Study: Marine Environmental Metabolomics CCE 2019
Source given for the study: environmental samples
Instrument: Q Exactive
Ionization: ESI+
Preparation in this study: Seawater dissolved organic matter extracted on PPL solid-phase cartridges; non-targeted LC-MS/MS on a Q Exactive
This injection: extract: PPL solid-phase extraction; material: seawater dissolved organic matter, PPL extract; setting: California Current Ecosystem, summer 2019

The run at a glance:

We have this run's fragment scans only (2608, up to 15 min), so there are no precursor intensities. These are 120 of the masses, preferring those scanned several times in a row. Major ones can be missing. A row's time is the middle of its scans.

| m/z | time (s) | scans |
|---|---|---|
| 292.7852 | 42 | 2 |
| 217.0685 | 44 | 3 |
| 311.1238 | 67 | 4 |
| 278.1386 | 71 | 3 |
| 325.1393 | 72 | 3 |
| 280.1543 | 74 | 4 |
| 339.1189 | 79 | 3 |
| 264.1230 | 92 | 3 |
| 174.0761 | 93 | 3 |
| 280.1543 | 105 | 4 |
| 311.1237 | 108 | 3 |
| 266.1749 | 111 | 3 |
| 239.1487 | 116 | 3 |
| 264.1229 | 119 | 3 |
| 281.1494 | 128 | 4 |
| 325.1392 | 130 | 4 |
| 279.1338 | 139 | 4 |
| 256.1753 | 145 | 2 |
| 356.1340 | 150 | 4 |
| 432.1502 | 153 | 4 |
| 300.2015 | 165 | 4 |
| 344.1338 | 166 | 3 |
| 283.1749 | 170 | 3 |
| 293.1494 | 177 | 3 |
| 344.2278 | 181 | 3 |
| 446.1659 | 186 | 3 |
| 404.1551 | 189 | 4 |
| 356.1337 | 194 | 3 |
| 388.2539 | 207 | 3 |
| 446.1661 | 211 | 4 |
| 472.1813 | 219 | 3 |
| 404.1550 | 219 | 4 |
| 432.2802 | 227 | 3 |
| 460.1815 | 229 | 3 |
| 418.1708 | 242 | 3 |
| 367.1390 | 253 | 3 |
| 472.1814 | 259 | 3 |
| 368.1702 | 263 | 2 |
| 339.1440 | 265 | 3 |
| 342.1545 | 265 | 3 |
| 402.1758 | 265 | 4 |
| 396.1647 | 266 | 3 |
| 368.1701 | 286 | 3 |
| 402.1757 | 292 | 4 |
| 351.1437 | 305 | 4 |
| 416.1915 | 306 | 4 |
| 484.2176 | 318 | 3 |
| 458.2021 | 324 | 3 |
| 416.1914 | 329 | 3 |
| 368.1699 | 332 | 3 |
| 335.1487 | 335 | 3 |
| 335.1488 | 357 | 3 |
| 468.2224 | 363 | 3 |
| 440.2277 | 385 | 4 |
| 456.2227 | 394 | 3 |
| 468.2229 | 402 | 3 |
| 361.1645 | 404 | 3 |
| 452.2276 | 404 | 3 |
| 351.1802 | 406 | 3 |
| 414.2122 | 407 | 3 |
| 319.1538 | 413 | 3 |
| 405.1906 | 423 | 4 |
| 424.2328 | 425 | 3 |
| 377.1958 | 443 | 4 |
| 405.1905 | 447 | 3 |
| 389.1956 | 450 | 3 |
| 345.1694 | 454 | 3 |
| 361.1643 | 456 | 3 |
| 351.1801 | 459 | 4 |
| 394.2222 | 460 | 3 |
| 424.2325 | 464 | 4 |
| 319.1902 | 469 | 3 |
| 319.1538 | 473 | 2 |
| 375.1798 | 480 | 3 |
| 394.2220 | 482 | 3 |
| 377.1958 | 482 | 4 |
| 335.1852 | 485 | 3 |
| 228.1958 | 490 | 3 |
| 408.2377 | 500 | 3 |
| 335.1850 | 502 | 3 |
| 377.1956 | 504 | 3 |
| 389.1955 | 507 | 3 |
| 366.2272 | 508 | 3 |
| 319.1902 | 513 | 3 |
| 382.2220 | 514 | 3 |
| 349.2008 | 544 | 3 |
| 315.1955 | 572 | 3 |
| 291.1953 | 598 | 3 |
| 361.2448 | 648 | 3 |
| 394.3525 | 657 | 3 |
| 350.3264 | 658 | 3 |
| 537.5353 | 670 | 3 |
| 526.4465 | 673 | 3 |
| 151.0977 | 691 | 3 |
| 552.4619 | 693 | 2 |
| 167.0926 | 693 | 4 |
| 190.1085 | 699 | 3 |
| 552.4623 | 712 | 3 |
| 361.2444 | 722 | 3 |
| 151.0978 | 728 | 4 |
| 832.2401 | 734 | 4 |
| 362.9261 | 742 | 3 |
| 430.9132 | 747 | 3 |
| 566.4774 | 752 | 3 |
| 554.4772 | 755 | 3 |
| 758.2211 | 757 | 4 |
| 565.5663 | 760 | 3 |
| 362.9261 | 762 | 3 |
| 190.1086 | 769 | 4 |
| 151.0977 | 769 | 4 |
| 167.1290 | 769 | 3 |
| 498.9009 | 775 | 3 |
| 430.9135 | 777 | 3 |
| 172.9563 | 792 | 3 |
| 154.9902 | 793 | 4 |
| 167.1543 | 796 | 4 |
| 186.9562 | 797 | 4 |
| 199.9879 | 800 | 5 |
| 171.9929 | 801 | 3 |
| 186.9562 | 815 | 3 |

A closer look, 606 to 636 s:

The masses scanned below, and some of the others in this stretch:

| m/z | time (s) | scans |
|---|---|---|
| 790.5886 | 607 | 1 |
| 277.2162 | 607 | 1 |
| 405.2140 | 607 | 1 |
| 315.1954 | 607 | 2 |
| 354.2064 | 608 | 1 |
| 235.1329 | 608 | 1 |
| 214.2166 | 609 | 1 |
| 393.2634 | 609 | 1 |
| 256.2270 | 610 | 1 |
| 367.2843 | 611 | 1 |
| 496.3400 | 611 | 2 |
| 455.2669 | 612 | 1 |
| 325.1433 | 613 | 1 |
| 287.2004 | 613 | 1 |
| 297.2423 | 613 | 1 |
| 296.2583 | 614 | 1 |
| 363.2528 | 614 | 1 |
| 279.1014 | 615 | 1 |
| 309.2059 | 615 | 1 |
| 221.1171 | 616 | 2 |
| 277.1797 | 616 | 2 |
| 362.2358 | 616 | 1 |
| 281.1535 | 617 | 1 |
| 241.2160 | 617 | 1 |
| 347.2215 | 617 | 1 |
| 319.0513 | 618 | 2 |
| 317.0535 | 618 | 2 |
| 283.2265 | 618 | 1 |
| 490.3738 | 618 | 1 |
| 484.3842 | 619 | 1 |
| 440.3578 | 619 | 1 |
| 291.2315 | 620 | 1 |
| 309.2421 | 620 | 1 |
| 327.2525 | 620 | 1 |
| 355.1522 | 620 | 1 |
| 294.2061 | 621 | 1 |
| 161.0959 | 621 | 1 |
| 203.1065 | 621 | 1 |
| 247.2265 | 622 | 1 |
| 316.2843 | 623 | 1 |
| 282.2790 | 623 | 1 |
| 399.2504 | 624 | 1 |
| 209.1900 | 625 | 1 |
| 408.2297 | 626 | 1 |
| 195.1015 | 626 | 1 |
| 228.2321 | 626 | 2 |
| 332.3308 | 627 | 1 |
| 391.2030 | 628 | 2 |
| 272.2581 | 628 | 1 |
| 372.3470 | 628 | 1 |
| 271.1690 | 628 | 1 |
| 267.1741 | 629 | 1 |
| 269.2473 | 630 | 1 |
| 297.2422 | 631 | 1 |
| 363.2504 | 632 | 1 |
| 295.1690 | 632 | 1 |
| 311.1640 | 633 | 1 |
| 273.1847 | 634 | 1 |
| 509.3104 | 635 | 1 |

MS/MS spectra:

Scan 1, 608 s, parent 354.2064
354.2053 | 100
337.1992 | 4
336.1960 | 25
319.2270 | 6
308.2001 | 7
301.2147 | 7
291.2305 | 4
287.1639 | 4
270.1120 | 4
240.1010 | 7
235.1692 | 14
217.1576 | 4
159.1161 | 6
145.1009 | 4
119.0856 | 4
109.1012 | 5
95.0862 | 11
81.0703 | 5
The ion is C22H28NO3+. (p = 0.99).
Peak assignments:
  81.0703 C6H9+
  95.0862 C7H11+
  109.1012 C8H13+
  119.0856 C9H11+
  235.1692 C15H23O2+
  336.1960 C22H26NO2+
  354.2053 C22H28NO3+ precursor

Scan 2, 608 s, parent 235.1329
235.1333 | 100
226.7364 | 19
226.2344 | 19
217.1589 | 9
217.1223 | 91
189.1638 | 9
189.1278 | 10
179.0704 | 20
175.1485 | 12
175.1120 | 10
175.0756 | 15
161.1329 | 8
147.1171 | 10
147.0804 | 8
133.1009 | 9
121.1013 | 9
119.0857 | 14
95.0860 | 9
The ion is C14H19O3+. (p = 1.00).
Peak assignments:
  95.0860 C7H11+
  119.0857 C9H11+
  121.1013 C9H13+
  133.1009 C10H13+
  147.0804 C10H11O+
  147.1171 C11H15+
  161.1329 C12H17+
  175.0756 C11H11O2+
  175.1120 C12H15O+
  179.0704 C10H11O3+
  189.1278 C13H17O+
  217.1223 C14H17O2+
  235.1333 C14H19O3+ precursor

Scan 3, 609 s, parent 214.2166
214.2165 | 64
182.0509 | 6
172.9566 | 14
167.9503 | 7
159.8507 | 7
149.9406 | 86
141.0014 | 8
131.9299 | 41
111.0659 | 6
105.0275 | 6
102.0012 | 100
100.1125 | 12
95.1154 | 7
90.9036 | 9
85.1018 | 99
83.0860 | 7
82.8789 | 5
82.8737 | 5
Ion formula probably C13H28NO+.

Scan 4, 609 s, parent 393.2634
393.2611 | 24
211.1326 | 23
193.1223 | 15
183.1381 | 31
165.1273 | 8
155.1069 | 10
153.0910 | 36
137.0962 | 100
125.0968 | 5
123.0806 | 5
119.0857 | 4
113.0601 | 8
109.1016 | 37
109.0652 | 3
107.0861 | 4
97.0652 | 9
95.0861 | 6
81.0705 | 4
The ion is C23H37O5+. (p = 0.99).
Peak assignments:
  95.0861 C7H11+
  97.0652 C6H9O+
  109.1016 C8H13+
  113.0601 C6H9O2+
  123.0806 C8H11O+
  125.0968 C8H13O+
  137.0962 C9H13O+
  153.0910 C9H13O2+
  155.1069 C9H15O2+
  165.1273 C11H17O+
  183.1381 C11H19O2+
  193.1223 C12H17O2+
  211.1326 C12H19O3+
  393.2611 C23H37O5+ precursor

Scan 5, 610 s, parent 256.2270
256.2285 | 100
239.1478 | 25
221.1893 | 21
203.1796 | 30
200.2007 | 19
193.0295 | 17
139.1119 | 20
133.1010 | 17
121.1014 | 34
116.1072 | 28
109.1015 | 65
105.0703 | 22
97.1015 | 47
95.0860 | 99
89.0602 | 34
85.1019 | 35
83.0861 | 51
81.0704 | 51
The ion is C15H30NO2+. (p = 0.99).
Peak assignments:
  81.0704 C6H9+
  83.0861 C6H11+
  85.1019 C6H13+
  95.0860 C7H11+
  97.1015 C7H13+
  105.0703 C8H9+
  109.1015 C8H13+
  121.1014 C9H13+
  133.1010 C10H13+
  139.1119 C9H15O+
  200.2007 C12H26NO+
  203.1796 C15H23+
  256.2285 C15H30NO2+ precursor

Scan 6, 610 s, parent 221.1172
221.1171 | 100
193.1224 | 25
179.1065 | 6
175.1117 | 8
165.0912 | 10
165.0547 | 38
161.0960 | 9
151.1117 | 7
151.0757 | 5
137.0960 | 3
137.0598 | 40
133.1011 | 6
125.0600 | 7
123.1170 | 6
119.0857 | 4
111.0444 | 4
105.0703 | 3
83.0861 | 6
The ion is C13H17O3+. (p = 1.00).
Peak assignments:
  83.0861 C6H11+
  105.0703 C8H9+
  111.0444 C6H7O2+
  119.0857 C9H11+
  123.1170 C9H15+
  125.0600 C7H9O2+
  133.1011 C10H13+
  137.0598 C8H9O2+
  137.0960 C9H13O+
  151.0757 C9H11O2+
  151.1117 C10H15O+
  161.0960 C11H13O+
  165.0547 C9H9O3+
  165.0912 C10H13O2+
  175.1117 C12H15O+
  179.1065 C11H15O2+
  193.1224 C12H17O2+
  221.1171 C13H17O3+ precursor

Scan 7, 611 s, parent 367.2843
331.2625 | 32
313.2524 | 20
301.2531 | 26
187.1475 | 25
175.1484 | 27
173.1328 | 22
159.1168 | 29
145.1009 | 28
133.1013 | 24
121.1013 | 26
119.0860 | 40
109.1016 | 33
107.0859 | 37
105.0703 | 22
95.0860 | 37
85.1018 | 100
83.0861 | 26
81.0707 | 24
Level 3: related to the [M+H-H2O]+ ion of a known compound, CC1CCC2(CO)C(C(=O)O)=CCCC2C1(C)CCC(CO)CCO, with +C2H6 (+30.0470 Da). Ion formula C22H39O4+. The link is tentative.
Peak assignments:
  81.0707 C6H9+
  83.0861 C6H11+
  85.1018 C6H13+
  95.0860 C7H11+
  105.0703 C8H9+
  107.0859 C8H11+
  109.1016 C8H13+
  119.0860 C9H11+
  121.1013 C9H13+
  133.1013 C10H13+
  159.1168 C12H15+
  173.1328 C13H17+
  175.1484 C13H19+

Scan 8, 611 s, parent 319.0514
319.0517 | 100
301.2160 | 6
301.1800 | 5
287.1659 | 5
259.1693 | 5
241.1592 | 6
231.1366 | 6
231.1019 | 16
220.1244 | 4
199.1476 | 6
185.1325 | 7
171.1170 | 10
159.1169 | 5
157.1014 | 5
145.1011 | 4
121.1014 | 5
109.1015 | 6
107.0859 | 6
Small ions: 109.1015 C8H13+, 107.0859 C8H11+.

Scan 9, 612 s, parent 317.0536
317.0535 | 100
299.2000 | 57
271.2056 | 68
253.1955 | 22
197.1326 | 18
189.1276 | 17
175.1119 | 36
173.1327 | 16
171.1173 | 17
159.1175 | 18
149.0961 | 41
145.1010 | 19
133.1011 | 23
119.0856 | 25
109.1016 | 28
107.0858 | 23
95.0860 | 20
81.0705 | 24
Small ions: 109.1016 C8H13+, 107.0858 C8H11+, 95.0860 C7H11+, 81.0705 C6H9+.

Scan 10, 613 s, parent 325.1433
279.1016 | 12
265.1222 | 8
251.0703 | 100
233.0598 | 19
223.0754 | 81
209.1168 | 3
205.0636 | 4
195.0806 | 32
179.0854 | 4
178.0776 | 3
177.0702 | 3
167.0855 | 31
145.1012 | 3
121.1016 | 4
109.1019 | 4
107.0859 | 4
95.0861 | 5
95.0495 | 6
C20H21O4+; most likely C20H20O4 as [M+H]+. No structure assigned. (p = 0.91).
Peak assignments:
  95.0495 C6H7O+
  95.0861 C7H11+
  107.0859 C8H11+
  167.0855 C13H11+
  179.0854 C14H11+
  195.0806 C14H11O+
  223.0754 C15H11O2+
  251.0703 C16H11O3+
  265.1222 C18H17O2+
  279.1016 C18H15O3+

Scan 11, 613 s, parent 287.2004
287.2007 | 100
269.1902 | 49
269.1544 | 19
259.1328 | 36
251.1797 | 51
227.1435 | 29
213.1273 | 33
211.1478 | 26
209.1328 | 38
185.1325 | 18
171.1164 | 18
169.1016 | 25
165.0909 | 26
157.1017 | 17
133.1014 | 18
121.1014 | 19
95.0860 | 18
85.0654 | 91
The ion is C19H27O2+. (p = 0.99).
Peak assignments:
  85.0654 C5H9O+
  95.0860 C7H11+
  121.1014 C9H13+
  133.1014 C10H13+
  157.1017 C12H13+
  165.0909 C10H13O2+
  169.1016 C13H13+
  171.1164 C13H15+
  185.1325 C14H17+
  209.1328 C16H17+
  211.1478 C16H19+
  213.1273 C15H17O+
  227.1435 C16H19O+
  251.1797 C19H23+
  269.1902 C19H25O+
  287.2007 C19H27O2+ precursor

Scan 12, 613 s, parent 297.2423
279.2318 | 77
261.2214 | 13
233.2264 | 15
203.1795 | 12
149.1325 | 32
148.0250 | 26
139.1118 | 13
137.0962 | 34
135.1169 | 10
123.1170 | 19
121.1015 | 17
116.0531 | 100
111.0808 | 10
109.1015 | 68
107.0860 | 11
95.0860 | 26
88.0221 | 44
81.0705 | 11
C18H33O3+; most likely C18H32O3 as [M+H]+. No structure assigned. (p = 0.73).
Peak assignments:
  81.0705 C6H9+
  95.0860 C7H11+
  107.0860 C8H11+
  109.1015 C8H13+
  111.0808 C7H11O+
  121.1015 C9H13+
  123.1170 C9H15+
  135.1169 C10H15+
  137.0962 C9H13O+
  139.1118 C9H15O+
  149.1325 C11H17+
  203.1795 C15H23+
  233.2264 C17H29+
  261.2214 C18H29O+
  279.2318 C18H31O2+

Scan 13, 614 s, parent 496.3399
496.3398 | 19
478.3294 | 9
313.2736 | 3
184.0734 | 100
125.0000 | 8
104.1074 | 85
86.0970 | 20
Fragments are those of a lysophosphatidylcholine. Mass fits LPC 16:0, C24H50NO7P, as [M+H]+. The spectrum gives chain length, not branching or attachment site.
Peak assignments:
  86.0970 C5H12N+
  104.1074 C5H14NO+
  125.0000 C2H6O4P+
  184.0734 C5H15NO4P+
  478.3294 C24H49NO6P+
  496.3398 C24H51NO7P+ precursor

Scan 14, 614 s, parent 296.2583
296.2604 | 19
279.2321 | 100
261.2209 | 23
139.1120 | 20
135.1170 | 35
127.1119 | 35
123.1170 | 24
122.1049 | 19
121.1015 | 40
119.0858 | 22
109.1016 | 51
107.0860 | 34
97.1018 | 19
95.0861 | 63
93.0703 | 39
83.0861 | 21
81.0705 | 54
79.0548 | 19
The ion is C18H34NO2+. (p = 1.00).
Peak assignments:
  79.0548 C6H7+
  81.0705 C6H9+
  83.0861 C6H11+
  93.0703 C7H9+
  95.0861 C7H11+
  97.1018 C7H13+
  107.0860 C8H11+
  109.1016 C8H13+
  119.0858 C9H11+
  121.1015 C9H13+
  123.1170 C9H15+
  127.1119 C8H15O+
  135.1170 C10H15+
  139.1120 C9H15O+
  279.2321 C18H31O2+
  296.2604 C18H34NO2+ precursor

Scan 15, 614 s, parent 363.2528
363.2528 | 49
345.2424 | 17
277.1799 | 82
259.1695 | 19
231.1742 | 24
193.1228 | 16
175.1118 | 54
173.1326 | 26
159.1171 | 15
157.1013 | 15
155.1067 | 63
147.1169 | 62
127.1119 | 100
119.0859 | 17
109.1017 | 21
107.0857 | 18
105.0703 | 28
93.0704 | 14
The ion is C22H35O4+. (p = 1.00).
Peak assignments:
  93.0704 C7H9+
  105.0703 C8H9+
  107.0857 C8H11+
  109.1017 C8H13+
  119.0859 C9H11+
  127.1119 C8H15O+
  147.1169 C11H15+
  155.1067 C9H15O2+
  157.1013 C12H13+
  159.1171 C12H15+
  173.1326 C13H17+
  175.1118 C12H15O+
  193.1228 C12H17O2+
  231.1742 C16H23O+
  259.1695 C17H23O2+
  277.1799 C17H25O3+
  345.2424 C22H33O3+
  363.2528 C22H35O4+ precursor

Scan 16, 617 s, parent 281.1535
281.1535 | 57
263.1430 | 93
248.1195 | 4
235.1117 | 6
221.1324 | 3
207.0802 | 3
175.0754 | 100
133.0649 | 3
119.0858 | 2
C19H21O2+; most likely C19H20O2 as [M+H]+. No structure assigned. (p = 0.84).
Peak assignments:
  175.0754 C11H11O2+
  235.1117 C17H15O+
  263.1430 C19H19O+
  281.1535 C19H21O2+ precursor

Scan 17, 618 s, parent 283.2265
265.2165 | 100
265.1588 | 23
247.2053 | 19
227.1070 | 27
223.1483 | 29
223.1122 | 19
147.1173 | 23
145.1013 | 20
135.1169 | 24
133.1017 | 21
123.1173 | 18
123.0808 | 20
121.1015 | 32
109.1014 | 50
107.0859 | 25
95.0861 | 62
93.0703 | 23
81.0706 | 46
The ion is C17H31O3+. (p = 0.99).
Peak assignments:
  81.0706 C6H9+
  93.0703 C7H9+
  95.0861 C7H11+
  107.0859 C8H11+
  109.1014 C8H13+
  121.1015 C9H13+
  123.0808 C8H11O+
  123.1173 C9H15+
  133.1017 C10H13+
  135.1169 C10H15+
  147.1173 C11H15+
  265.2165 C17H29O2+

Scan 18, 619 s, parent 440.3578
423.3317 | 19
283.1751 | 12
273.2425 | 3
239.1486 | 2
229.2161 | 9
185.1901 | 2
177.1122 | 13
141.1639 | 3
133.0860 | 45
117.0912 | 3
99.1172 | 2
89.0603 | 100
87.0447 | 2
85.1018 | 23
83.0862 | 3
C22H50NO7+; most likely C22H46O7 as [M+NH4]+. No structure assigned. (p = 1.00). Likely class: Organooxygen compounds.
Peak assignments:
  85.1018 C6H13+
  89.0603 C4H9O2+
  133.0860 C6H13O3+
  177.1122 C8H17O4+
  229.2161 C14H29O2+
  283.1751 C12H27O7+
  423.3317 C22H47O7+
Ranked candidates for C22H46O7 [M+NH4]+:
  CCCCCCCCCCOCCOCCOCCOCCOCCOCCO (0.45)
  CC(C)CCCCCCCOCCOCCOCCOCCOCCOCCO (0.06)
  none of these (0.49)

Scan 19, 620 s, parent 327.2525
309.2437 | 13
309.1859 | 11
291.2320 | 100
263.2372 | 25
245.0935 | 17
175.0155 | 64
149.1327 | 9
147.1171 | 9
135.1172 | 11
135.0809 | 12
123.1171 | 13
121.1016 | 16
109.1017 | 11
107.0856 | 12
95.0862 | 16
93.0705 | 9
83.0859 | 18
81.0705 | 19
The ion is C19H35O4+. (p = 1.00).
Peak assignments:
  81.0705 C6H9+
  83.0859 C6H11+
  93.0705 C7H9+
  95.0862 C7H11+
  107.0856 C8H11+
  109.1017 C8H13+
  121.1016 C9H13+
  123.1171 C9H15+
  135.0809 C9H11O+
  135.1172 C10H15+
  147.1171 C11H15+
  149.1327 C11H17+
  263.2372 C18H31O+
  291.2320 C19H31O2+
  309.2437 C19H33O3+

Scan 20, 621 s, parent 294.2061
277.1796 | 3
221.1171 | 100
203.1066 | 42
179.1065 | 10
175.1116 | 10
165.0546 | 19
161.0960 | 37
The ion is C17H28NO3+. (p = 1.00). Likely class: Benzene and substituted derivatives.
Peak assignments:
  161.0960 C11H13O+
  165.0546 C9H9O3+
  175.1116 C12H15O+
  179.1065 C11H15O2+
  221.1171 C13H17O3+

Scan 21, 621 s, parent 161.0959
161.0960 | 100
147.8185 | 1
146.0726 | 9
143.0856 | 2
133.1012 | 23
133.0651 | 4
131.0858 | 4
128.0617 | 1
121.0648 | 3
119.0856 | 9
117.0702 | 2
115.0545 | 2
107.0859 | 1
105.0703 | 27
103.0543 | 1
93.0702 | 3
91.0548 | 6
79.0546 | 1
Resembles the [M+H]+ spectrum of 4-Phenyl-3-buten-2-one (CC(=O)C=Cc1ccccc1, m/z 147.0804); the precursor differs by +CH2. So [M+H]+ of C11H12O. Most simply one more CH2 (methylated form or homolog), position undetermined. The formula is firmer than the structure.
Peak assignments:
  79.0546 C6H7+
  91.0548 C7H7+
  93.0702 C7H9+
  103.0543 C8H7+
  105.0703 C8H9+
  107.0859 C8H11+
  115.0545 C9H7+
  117.0702 C9H9+
  119.0856 C9H11+
  121.0648 C8H9O+
  131.0858 C10H11+
  133.1012 C10H13+
  143.0856 C11H11+
  146.0726 C10H10O+•
  161.0960 C11H13O+ precursor

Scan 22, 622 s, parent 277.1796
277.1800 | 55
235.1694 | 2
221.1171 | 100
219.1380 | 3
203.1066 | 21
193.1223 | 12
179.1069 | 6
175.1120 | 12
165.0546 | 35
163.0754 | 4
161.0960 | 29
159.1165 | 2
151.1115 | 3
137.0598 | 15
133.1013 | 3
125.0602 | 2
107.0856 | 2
The ion is C17H25O3+. (p = 1.00).
Peak assignments:
  137.0598 C8H9O2+
  161.0960 C11H13O+
  163.0754 C10H11O2+
  165.0546 C9H9O3+
  175.1120 C12H15O+
  179.1069 C11H15O2+
  193.1223 C12H17O2+
  203.1066 C13H15O2+
  221.1171 C13H17O3+
  277.1800 C17H25O3+ precursor
Ranked candidates for C17H24O3 [M+H]+:
  CC(C)(C)C1=CC(=CC(=O)CO)C=C(C(C)(C)C)C1=O (0.10)
  none of these (0.90)

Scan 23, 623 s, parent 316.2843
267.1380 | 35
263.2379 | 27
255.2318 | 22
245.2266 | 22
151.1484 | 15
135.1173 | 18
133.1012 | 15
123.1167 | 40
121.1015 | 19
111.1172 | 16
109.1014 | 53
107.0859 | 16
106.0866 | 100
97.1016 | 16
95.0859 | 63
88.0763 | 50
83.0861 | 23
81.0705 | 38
The ion is C18H38NO3+. (p = 1.00).
Peak assignments:
  81.0705 C6H9+
  83.0861 C6H11+
  95.0859 C7H11+
  97.1016 C7H13+
  107.0859 C8H11+
  109.1014 C8H13+
  111.1172 C8H15+
  121.1015 C9H13+
  123.1167 C9H15+
  133.1012 C10H13+
  135.1173 C10H15+
  151.1484 C11H19+
  245.2266 C18H29+
  255.2318 C16H31O2+
  263.2379 C18H31O+

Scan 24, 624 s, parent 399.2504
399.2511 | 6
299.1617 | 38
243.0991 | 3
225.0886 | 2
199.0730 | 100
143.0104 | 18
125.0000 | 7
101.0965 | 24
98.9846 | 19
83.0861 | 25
Tri(butoxyethyl)phosphate, C18H39O7P, [M+H]+, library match (level 2). SMILES CCCCOCCOP(=O)(OCCOCCCC)OCCOCCCC. Belongs to Organic acids and derivatives > Organic phosphoric acids and derivatives.
Peak assignments:
  83.0861 C6H11+
  98.9846 H4O4P+
  101.0965 C6H13O+
  125.0000 C2H6O4P+
  143.0104 C2H8O5P+
  199.0730 C6H16O5P+
  225.0886 C8H18O5P+
  243.0991 C8H20O6P+
  299.1617 C12H28O6P+
  399.2511 C18H40O7P+ precursor

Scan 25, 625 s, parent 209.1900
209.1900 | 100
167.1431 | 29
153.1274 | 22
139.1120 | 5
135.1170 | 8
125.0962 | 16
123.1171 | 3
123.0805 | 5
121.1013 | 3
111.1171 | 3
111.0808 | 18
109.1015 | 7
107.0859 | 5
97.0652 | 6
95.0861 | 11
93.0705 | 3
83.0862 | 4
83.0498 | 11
The ion is C14H25O+. (p = 1.00).
Peak assignments:
  83.0498 C5H7O+
  83.0862 C6H11+
  93.0705 C7H9+
  95.0861 C7H11+
  97.0652 C6H9O+
  107.0859 C8H11+
  109.1015 C8H13+
  111.0808 C7H11O+
  111.1171 C8H15+
  121.1013 C9H13+
  123.0805 C8H11O+
  123.1171 C9H15+
  125.0962 C8H13O+
  135.1170 C10H15+
  139.1120 C9H15O+
  153.1274 C10H17O+
  167.1431 C11H19O+
  209.1900 C14H25O+ precursor

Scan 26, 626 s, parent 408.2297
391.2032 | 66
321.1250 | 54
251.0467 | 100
C22H35NO4P+; most likely C22H31O4P as [M+NH4]+. No structure assigned. (p = 0.94). Likely class: Organic phosphoric acids and derivatives.
Peak assignments:
  251.0467 C12H12O4P+
  321.1250 C17H22O4P+
  391.2032 C22H32O4P+

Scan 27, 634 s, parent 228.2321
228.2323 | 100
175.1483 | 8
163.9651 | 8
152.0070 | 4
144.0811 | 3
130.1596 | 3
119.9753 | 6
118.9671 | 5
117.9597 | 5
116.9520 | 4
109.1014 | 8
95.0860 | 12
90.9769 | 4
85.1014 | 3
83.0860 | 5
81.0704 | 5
C14H30NO+; most likely C14H29NO as [M+H]+. No structure assigned.

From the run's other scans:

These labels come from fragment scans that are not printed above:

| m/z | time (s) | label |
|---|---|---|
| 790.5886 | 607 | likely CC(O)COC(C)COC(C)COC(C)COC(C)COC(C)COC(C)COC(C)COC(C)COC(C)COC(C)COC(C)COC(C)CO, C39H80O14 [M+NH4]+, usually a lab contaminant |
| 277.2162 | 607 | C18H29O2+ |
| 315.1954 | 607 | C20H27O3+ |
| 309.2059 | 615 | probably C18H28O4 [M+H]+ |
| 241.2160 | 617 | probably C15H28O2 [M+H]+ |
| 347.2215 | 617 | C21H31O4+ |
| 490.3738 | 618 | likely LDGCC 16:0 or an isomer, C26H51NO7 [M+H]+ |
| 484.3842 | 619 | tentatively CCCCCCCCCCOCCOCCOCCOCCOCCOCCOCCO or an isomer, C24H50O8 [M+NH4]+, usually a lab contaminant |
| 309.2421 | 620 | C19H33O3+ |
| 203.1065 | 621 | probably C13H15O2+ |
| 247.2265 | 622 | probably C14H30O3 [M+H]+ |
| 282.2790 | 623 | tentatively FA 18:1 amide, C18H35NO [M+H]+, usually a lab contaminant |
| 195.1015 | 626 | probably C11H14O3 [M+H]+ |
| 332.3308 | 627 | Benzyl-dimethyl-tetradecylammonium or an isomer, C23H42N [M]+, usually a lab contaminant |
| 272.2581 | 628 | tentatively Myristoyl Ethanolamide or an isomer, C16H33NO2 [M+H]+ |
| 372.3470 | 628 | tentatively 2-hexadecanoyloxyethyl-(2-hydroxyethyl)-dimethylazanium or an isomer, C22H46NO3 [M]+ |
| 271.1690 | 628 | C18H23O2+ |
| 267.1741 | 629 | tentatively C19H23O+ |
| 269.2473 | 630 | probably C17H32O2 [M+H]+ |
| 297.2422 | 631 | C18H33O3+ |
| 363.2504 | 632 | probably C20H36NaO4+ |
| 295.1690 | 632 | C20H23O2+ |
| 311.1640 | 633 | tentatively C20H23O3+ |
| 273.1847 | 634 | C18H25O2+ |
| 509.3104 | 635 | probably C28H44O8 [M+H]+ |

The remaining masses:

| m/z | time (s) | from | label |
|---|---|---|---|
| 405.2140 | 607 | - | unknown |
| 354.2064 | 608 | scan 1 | C22H28NO3+ |
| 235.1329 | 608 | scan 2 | C14H19O3+ |
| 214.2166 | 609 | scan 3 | tentatively C13H28NO+ |
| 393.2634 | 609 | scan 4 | C23H37O5+ |
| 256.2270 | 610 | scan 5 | C15H30NO2+ |
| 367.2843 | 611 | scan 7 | C22H39O4+ |
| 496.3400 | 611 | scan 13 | LPC 16:0, C24H50NO7P [M+H]+ |
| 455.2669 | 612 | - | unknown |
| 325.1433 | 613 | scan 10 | probably C20H20O4 [M+H]+ |
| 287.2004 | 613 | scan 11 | C19H27O2+ |
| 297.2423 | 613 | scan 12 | probably C18H32O3 [M+H]+ |
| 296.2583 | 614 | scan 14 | C18H34NO2+ |
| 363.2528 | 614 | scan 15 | C22H35O4+ |
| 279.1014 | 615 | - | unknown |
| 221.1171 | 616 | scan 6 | C13H17O3+ |
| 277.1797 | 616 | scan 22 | C17H25O3+ |
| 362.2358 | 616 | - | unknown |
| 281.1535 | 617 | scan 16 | probably C19H20O2 [M+H]+ |
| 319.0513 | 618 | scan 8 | unknown |
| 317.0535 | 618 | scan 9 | unknown |
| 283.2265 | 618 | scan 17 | C17H31O3+ |
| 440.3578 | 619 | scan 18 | probably C22H46O7 [M+NH4]+ |
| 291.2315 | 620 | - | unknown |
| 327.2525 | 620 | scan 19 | C19H35O4+ |
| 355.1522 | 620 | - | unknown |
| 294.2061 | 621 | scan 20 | C17H28NO3+ |
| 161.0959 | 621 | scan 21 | probably C11H12O [M+H]+ |
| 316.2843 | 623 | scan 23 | C18H38NO3+ |
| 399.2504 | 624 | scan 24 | putatively Tri(butoxyethyl)phosphate, C18H39O7P [M+H]+, usually a lab contaminant |
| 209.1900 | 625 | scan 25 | C14H25O+ |
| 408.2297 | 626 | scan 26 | probably C22H31O4P [M+NH4]+ |
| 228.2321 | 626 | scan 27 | probably C14H29NO [M+H]+ |
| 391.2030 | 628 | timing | probably [M+H]+ of the molecule that gives 408.2297 (C22H31O4P) |

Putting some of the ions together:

- At 626 s, 2 masses probably come from one molecule, C22H31O4P: 408.2297 [M+NH4]+ and 391.2030 [M+H]+.